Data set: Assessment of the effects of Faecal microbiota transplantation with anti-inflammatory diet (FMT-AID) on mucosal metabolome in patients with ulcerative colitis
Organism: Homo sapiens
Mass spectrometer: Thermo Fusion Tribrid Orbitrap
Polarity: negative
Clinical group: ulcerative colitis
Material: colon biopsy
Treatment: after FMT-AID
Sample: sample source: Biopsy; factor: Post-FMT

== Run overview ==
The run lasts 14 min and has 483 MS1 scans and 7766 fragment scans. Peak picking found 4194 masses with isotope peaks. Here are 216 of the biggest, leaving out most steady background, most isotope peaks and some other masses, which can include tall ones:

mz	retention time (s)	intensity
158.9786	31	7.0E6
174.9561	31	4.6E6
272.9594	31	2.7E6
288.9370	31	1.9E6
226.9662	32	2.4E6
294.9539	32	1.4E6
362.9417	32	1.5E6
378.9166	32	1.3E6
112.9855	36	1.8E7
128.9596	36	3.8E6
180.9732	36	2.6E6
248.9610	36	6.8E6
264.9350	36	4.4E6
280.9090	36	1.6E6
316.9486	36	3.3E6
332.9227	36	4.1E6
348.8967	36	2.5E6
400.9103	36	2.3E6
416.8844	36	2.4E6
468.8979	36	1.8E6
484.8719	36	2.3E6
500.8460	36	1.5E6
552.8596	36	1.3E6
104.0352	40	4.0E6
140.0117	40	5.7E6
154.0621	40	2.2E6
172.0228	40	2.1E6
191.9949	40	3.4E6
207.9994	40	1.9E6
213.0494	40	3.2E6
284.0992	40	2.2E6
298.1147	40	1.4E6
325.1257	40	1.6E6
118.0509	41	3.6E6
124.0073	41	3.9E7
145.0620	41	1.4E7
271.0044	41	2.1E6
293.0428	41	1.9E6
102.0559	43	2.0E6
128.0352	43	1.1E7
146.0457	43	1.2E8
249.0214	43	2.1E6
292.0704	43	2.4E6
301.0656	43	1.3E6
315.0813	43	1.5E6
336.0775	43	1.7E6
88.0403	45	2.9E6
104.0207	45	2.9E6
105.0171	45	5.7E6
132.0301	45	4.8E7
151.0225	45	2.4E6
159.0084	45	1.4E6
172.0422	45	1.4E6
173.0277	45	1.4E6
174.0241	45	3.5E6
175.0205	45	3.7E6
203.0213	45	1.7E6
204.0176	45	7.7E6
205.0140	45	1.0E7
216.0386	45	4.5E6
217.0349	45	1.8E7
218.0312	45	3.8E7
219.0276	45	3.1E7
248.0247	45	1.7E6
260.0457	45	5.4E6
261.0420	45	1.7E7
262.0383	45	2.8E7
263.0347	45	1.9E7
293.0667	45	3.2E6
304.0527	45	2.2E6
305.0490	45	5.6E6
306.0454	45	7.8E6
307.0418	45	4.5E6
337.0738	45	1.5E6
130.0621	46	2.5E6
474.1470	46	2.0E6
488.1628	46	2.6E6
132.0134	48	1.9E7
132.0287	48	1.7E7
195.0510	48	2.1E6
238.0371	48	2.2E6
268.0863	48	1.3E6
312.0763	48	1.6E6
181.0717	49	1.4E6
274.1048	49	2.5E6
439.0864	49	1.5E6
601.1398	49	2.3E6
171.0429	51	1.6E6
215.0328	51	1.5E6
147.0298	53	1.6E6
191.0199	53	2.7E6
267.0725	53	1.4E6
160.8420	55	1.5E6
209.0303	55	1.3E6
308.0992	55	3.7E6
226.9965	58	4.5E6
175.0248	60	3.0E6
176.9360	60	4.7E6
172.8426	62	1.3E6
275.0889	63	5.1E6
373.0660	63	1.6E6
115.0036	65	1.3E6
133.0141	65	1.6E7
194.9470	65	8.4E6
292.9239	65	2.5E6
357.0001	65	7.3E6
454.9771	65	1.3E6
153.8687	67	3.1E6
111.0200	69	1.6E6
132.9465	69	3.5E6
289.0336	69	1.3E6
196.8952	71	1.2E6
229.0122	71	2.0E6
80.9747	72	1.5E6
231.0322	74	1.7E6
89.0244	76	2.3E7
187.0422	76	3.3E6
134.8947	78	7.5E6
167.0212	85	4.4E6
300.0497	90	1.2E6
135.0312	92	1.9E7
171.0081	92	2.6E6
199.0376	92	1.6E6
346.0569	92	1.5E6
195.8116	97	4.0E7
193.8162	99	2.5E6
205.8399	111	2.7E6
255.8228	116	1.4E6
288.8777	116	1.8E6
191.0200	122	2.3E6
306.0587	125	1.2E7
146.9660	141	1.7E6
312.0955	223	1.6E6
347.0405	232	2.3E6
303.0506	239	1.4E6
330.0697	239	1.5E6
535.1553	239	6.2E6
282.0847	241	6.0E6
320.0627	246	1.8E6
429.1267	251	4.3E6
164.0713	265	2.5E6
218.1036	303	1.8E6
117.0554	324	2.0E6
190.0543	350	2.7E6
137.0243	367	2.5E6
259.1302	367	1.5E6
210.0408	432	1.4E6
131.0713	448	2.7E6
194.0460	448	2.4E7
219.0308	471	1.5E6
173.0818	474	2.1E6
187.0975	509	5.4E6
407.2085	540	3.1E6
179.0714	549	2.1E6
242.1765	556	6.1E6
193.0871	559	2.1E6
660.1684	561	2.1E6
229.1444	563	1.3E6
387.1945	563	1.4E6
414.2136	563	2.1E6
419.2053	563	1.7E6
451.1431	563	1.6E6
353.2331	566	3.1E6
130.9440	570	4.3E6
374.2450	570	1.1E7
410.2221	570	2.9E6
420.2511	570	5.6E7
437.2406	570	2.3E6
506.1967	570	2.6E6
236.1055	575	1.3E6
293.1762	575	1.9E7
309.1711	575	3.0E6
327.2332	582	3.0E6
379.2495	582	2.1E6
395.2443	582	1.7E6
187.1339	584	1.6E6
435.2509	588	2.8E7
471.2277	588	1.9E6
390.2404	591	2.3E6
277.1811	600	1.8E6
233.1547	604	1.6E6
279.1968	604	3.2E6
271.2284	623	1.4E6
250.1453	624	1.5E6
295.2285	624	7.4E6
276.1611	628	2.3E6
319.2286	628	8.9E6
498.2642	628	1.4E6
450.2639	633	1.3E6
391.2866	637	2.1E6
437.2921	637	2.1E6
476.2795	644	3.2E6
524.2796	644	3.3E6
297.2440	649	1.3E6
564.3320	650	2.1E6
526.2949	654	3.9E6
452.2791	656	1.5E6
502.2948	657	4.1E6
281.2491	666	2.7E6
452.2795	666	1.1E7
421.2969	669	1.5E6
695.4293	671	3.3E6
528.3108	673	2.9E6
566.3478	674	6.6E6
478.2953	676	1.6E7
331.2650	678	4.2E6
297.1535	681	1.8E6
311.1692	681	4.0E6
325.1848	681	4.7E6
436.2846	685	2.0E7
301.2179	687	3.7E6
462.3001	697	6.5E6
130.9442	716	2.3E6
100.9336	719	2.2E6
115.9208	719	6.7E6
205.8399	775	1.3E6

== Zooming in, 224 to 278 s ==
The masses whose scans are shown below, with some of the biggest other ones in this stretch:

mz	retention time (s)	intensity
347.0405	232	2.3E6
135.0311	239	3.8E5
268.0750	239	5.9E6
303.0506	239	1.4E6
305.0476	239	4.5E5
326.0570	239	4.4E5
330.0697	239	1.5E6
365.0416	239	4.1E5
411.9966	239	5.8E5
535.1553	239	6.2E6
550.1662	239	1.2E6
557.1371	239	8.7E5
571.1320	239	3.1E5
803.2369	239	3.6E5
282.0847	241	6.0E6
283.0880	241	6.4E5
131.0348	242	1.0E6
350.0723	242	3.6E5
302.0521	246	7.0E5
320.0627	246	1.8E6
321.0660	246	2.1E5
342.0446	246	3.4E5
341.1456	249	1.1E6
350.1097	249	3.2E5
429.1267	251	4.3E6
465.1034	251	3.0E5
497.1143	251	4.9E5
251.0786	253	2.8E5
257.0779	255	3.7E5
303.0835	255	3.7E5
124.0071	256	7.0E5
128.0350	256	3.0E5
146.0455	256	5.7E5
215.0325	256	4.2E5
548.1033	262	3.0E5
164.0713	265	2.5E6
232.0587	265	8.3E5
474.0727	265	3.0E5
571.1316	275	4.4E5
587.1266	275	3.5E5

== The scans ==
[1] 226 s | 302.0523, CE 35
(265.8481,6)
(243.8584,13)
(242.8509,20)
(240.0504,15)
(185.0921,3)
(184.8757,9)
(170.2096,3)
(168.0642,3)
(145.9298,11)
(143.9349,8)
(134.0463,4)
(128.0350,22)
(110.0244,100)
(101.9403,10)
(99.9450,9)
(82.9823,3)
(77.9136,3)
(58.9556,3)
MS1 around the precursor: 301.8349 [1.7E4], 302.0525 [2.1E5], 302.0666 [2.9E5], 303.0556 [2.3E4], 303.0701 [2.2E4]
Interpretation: Tentative composition C11H12NO9-. A better scan would help confirm this. (p = 0.69) The spectrum may be mixed.
Assigned peaks:
  110.0244 C5H4NO2- (C6H8O7 lost)
  128.0350 C5H6NO3- (C6H6O6 lost)
  134.0463 C4H8NO4- (C7H4O5 lost)
  240.0504 C10H10NO6- (CH2O3 lost)

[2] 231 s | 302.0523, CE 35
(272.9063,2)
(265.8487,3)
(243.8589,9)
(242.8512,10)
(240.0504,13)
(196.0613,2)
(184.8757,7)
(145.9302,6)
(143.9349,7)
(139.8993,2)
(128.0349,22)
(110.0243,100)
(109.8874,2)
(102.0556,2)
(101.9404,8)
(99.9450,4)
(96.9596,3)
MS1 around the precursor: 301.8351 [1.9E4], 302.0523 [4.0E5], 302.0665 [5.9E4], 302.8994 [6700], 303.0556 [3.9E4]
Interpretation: Tentative composition C11H12NO9-. A better scan would help confirm this. (p = 0.69).
Assigned peaks:
  110.0243 C5H4NO2- (C6H8O7 lost)
  128.0349 C5H6NO3- (C6H6O6 lost)
  240.0504 C10H10NO6- (CH2O3 lost)

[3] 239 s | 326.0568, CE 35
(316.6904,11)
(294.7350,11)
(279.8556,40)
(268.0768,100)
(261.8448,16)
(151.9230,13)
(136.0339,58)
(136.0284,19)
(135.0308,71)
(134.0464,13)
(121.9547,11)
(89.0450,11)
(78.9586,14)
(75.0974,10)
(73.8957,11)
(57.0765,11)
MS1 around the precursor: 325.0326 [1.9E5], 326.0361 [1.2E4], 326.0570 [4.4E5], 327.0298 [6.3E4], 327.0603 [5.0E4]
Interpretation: Likely inorganic or metal-containing ion. A better scan would help confirm this. (p = 0.78)

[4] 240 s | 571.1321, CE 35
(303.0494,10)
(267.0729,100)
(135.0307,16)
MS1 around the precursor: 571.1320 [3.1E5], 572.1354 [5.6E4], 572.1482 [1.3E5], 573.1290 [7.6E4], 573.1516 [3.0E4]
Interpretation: The ion is C20H24ClN8O10-. This ion alone may not settle the call. (p = 0.97).
Assigned peaks:
  135.0307 C5H3N4O-

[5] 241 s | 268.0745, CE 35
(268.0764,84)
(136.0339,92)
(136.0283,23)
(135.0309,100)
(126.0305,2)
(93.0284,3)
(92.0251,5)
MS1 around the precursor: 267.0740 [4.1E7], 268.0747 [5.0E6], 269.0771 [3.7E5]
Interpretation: Unassigned.

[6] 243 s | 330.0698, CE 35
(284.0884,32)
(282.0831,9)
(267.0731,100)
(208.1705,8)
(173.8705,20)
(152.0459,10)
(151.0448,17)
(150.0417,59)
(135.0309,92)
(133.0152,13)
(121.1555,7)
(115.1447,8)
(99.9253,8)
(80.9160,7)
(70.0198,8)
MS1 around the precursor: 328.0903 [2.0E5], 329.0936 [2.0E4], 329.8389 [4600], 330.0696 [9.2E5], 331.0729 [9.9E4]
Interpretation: No confident match or formula.

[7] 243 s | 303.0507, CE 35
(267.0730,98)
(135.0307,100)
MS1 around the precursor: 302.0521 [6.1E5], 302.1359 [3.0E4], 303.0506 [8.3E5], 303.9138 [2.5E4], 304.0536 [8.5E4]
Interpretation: [M+Cl]- of C10H12N4O5, probably Inosine, O=c1nc[nH]c2c1ncn2C1OC(CO)C(O)C1O. (p = 0.78).
Possible structures for C10H12N4O5 [M+Cl]- (probability):
  Inosine, O=c1nc[nH]c2c1ncn2C1OC(CO)C(O)C1O: 78%
  other: 22%
Assigned peaks:
  135.0307 C5H3N4O- from *n1cnc2c(=O)nc[nH]c21
  267.0730 C10H11N4O5- (HCl lost)

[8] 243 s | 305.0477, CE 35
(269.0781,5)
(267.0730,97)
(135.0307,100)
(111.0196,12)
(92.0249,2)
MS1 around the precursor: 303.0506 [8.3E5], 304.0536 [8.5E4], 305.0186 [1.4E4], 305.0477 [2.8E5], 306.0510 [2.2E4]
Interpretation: [M+Cl]- of C10H12N4O5, probably Inosine, O=c1nc[nH]c2c1ncn2C1OC(CO)C(O)C1O. (p = 0.74) Likely class: Purine nucleosides. What was isolated is the M+2 isotope of that ion.

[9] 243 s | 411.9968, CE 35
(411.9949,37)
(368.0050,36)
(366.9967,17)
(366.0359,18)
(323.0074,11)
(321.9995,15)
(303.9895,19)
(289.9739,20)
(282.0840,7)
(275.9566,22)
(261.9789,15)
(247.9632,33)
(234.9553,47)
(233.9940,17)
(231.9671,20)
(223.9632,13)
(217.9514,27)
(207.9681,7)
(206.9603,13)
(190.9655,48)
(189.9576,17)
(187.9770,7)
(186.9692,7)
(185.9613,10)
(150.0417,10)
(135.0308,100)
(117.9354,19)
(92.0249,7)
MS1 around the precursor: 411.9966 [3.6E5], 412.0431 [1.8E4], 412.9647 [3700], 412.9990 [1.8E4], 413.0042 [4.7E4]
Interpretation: Precursor loses CO2 to 368.0050.

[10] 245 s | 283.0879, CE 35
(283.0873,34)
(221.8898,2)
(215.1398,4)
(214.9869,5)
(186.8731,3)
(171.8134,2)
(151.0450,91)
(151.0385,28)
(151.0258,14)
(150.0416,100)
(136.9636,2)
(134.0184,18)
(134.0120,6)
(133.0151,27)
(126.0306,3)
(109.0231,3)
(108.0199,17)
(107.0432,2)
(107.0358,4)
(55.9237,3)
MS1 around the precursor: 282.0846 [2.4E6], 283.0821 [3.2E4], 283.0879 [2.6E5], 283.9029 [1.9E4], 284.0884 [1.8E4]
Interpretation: [M-H]- of C10H13N5O5; best candidate, uncertain: Guanosine, Nc1nc2c(ncn2C2OC(CO)C(O)C2O)c(=O)[nH]1. (p = 0.61) Likely class: Purine nucleosides. What was isolated is the M+1 isotope of that ion.

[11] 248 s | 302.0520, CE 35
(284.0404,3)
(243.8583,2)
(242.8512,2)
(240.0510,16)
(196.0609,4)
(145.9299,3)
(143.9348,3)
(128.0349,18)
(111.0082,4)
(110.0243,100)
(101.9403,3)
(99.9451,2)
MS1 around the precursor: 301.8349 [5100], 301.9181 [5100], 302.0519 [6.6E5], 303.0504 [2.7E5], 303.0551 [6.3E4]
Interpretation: Likely formula C11H13NO9 ([M-H]-, ion C11H12NO9-). (p = 0.97). Likely class: Carboxylic acids and derivatives.
Possible structures for C11H13NO9 [M-H]- (probability):
  O=C(O)CCC(C(=O)O)N1C(=O)CC(O)(CC(=O)O)C1=O: 12%
  O=C(O)C=C(CC(=O)NC(CCC(=O)O)C(=O)O)C(=O)O (in silico): 11%
  other: 77%
Assigned peaks:
  110.0243 C5H4NO2- (C6H8O7 lost)
  128.0349 C5H6NO3- (C6H6O6 lost)
  240.0510 C10H10NO6- (CH2O3 lost)

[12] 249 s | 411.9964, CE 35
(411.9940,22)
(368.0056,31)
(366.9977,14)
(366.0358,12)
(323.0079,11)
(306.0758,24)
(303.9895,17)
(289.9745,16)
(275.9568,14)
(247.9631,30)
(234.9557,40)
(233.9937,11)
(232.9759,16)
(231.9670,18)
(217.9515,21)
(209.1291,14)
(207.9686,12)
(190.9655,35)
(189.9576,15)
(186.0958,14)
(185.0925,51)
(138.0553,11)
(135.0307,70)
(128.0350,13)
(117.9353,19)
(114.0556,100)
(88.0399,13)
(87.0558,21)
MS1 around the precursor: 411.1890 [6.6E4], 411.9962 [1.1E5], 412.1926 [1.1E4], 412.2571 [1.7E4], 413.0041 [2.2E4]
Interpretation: Precursor loses CO2 to 368.0056.

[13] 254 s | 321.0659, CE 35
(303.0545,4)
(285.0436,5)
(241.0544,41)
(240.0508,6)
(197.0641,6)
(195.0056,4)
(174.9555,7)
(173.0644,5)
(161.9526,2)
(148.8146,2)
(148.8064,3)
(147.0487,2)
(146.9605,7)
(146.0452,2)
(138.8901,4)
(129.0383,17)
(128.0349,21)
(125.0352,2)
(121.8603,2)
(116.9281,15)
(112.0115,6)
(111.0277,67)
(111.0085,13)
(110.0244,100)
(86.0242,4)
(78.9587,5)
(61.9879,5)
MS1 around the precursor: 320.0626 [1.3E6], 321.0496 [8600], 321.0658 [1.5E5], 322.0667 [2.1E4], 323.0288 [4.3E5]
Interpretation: The ion is C11H14NO10-. What was isolated is the M+1 isotope of that ion.

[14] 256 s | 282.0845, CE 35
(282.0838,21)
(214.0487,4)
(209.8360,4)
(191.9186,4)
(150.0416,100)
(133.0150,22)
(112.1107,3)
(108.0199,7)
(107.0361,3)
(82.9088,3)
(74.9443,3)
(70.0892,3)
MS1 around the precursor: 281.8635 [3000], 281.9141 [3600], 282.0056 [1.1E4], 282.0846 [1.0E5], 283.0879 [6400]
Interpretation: [M-H]- of C10H13N5O5, probably Guanosine, Nc1nc2c(ncn2C2OC(CO)C(O)C2O)c(=O)[nH]1. (p = 0.82). Likely class: Purine nucleosides.
Possible structures for C10H13N5O5 [M-H]- (probability):
  Guanosine, Nc1nc2c(ncn2C2OC(CO)C(O)C2O)c(=O)[nH]1: 82%
  other: 18%
Assigned peaks:
  108.0199 C4H2N3O- (C6H10N2O4 lost)
  150.0416 C5H4N5O- from *n1cnc2c(=O)[nH]c(N)nc21
  282.0838 C10H12N5O5- precursor

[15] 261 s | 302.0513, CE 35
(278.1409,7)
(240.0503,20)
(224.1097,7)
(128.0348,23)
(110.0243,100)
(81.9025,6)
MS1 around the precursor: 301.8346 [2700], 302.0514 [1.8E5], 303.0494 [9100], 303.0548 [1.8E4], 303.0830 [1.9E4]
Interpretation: Likely formula C11H13NO9 ([M-H]-, ion C11H12NO9-). (p = 0.97). Likely class: Carboxylic acids and derivatives.
Possible structures for C11H13NO9 [M-H]- (probability):
  O=C(O)CCC(C(=O)O)N1C(=O)CC(O)(CC(=O)O)C1=O: 12%
  O=C(O)C=C(CC(=O)NC(CCC(=O)O)C(=O)O)C(=O)O (in silico): 11%
  other: 77%
Assigned peaks:
  110.0243 C5H4NO2- (C6H8O7 lost)
  128.0348 C5H6NO3- (C6H6O6 lost)
  240.0503 C10H10NO6- (CH2O3 lost)

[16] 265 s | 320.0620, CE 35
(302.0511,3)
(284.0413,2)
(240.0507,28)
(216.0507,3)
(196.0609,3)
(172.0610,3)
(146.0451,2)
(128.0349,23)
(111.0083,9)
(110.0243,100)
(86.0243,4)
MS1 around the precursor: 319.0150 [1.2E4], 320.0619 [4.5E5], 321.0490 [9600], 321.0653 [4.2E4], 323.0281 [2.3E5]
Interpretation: Likely formula C11H15NO10 ([M-H]-, ion C11H14NO10-). (p = 1.00). Likely class: Carboxylic acids and derivatives.
Possible structures for C11H15NO10 [M-H]- (probability):
  O=C(O)CCC(NC(=O)CC(O)(CC(=O)O)C(=O)O)C(=O)O: 47%
  O=C(O)CCC(NC(=O)C(O)(CC(=O)O)CC(=O)O)C(=O)O: 30%
  other: 23%
Assigned peaks:
  110.0243 C5H4NO2-
  111.0083 C5H3O3-
  128.0349 C5H6NO3- (C6H8O7 lost)
  240.0507 C10H10NO6- (CH4O4 lost)

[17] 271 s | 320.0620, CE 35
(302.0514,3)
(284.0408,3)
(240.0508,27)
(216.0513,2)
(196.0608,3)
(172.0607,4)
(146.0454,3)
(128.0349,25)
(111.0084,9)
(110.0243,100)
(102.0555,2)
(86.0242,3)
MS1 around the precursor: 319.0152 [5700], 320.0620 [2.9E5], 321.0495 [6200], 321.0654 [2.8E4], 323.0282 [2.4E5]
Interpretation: Likely formula C11H15NO10 ([M-H]-, ion C11H14NO10-). (p = 1.00). Likely class: Carboxylic acids and derivatives.
Possible structures for C11H15NO10 [M-H]- (probability):
  O=C(O)CCC(NC(=O)CC(O)(CC(=O)O)C(=O)O)C(=O)O: 47%
  O=C(O)CCC(NC(=O)C(O)(CC(=O)O)CC(=O)O)C(=O)O: 30%
  other: 23%
Assigned peaks:
  110.0243 C5H4NO2-
  111.0084 C5H3O3-
  128.0349 C5H6NO3- (C6H8O7 lost)
  172.0607 C7H10NO4- (C4H4O6 lost)
  240.0508 C10H10NO6- (CH4O4 lost)

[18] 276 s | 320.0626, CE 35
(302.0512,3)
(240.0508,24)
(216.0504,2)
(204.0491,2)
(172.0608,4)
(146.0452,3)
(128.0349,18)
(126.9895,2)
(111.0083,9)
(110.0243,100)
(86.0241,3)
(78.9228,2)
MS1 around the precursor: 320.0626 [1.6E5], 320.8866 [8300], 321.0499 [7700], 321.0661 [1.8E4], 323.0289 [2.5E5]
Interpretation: Likely formula C11H15NO10 ([M-H]-, ion C11H14NO10-). (p = 1.00). Likely class: Carboxylic acids and derivatives.
Possible structures for C11H15NO10 [M-H]- (probability):
  O=C(O)CCC(NC(=O)CC(O)(CC(=O)O)C(=O)O)C(=O)O: 47%
  O=C(O)CCC(NC(=O)C(O)(CC(=O)O)CC(=O)O)C(=O)O: 30%
  other: 23%
Assigned peaks:
  110.0243 C5H4NO2-
  111.0083 C5H3O3-
  128.0349 C5H6NO3- (C6H8O7 lost)
  240.0508 C10H10NO6- (CH4O4 lost)

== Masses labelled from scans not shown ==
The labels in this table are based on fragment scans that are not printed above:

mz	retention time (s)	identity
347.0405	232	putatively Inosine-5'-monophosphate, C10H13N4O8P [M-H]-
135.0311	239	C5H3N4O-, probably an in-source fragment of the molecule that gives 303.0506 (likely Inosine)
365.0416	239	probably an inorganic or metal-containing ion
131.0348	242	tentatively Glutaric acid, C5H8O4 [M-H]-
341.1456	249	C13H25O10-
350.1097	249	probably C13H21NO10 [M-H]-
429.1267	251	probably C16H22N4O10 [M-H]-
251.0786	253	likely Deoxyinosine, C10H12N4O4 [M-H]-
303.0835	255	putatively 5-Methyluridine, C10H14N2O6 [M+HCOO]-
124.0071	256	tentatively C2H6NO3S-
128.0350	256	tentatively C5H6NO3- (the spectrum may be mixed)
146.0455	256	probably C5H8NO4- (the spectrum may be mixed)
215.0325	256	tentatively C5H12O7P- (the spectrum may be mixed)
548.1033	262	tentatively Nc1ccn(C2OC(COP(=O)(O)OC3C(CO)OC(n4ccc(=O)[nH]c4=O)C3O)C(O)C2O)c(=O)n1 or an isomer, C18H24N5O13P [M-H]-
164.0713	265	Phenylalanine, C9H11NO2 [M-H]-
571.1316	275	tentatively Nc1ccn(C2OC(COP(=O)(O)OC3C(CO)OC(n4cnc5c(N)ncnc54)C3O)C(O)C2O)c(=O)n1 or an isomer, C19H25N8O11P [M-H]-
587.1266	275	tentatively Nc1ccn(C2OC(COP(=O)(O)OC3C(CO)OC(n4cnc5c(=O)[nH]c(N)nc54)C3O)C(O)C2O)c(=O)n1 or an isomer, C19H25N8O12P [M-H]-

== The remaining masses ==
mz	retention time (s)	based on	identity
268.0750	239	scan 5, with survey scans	probably an isotope peak of 267.0739
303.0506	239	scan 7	likely Inosine, C10H12N4O5 [M+Cl]-
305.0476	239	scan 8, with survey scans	probably an isotope peak of 303.0506
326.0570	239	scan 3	probably an inorganic or metal-containing ion
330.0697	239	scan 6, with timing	probably [M+NO3]- of the molecule that gives 303.0506 (likely Inosine)
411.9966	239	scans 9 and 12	unlabelled
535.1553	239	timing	probably [2M-H]- of the molecule that gives 303.0506 (likely Inosine)
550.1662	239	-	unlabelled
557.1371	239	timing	probably [2M+Na-2H]- of the molecule that gives 303.0506 (likely Inosine)
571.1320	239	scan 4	probably C20H24ClN8O10-
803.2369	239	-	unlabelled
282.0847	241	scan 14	likely Guanosine, C10H13N5O5 [M-H]-
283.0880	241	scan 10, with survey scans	probably an isotope peak of 282.0847
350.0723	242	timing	probably [M-H+HCOONa]- of the molecule that gives 282.0847 (likely Guanosine)
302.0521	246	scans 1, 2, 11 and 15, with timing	probably [M-H-H2O]- of the molecule that gives 320.0627 (C11H15NO10)
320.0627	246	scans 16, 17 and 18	probably C11H15NO10 [M-H]-
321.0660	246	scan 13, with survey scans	probably an isotope peak of 320.0627
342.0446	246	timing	probably [M+Na-2H]- of the molecule that gives 320.0627 (C11H15NO10)
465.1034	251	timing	probably [M+Cl]- of the molecule that gives 429.1267 (C16H22N4O10)
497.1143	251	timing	probably [M-H+HCOONa]- of the molecule that gives 429.1267 (C16H22N4O10)
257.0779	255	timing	probably [M-H]- of the molecule that gives 303.0835 (putatively 5-Methyluridine)
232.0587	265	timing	probably [M-H+HCOONa]- of the molecule that gives 164.0713 (Phenylalanine)
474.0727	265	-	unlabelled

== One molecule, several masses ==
- At 239 s, 5 masses probably come from one molecule, likely Inosine (C10H12N4O5): 303.0506 [M+Cl]-, 330.0697 [M+NO3]-, 535.1553 [2M-H]-, 557.1371 [2M+Na-2H]- and 135.0311 fragment.
- At 241 s, 2 masses probably come from one molecule, likely Guanosine (C10H13N5O5): 282.0847 [M-H]- and 350.0723 [M-H+HCOONa]-.
- At 246 s, 3 masses probably come from one molecule, C11H15NO10: 320.0627 [M-H]-, 342.0446 [M+Na-2H]- and 302.0521 [M-H-H2O]-.
- At 251 s, 3 masses probably come from one molecule, C16H22N4O10: 429.1267 [M-H]-, 465.1034 [M+Cl]- and 497.1143 [M-H+HCOONa]-.
- At 255 s, 2 masses probably come from one molecule, putatively 5-Methyluridine (C10H14N2O6): 303.0835 [M+HCOO]- and 257.0779 [M-H]-.
- At 265 s, 2 masses probably come from one molecule, Phenylalanine (C9H11NO2): 164.0713 [M-H]- and 232.0587 [M-H+HCOONa]-.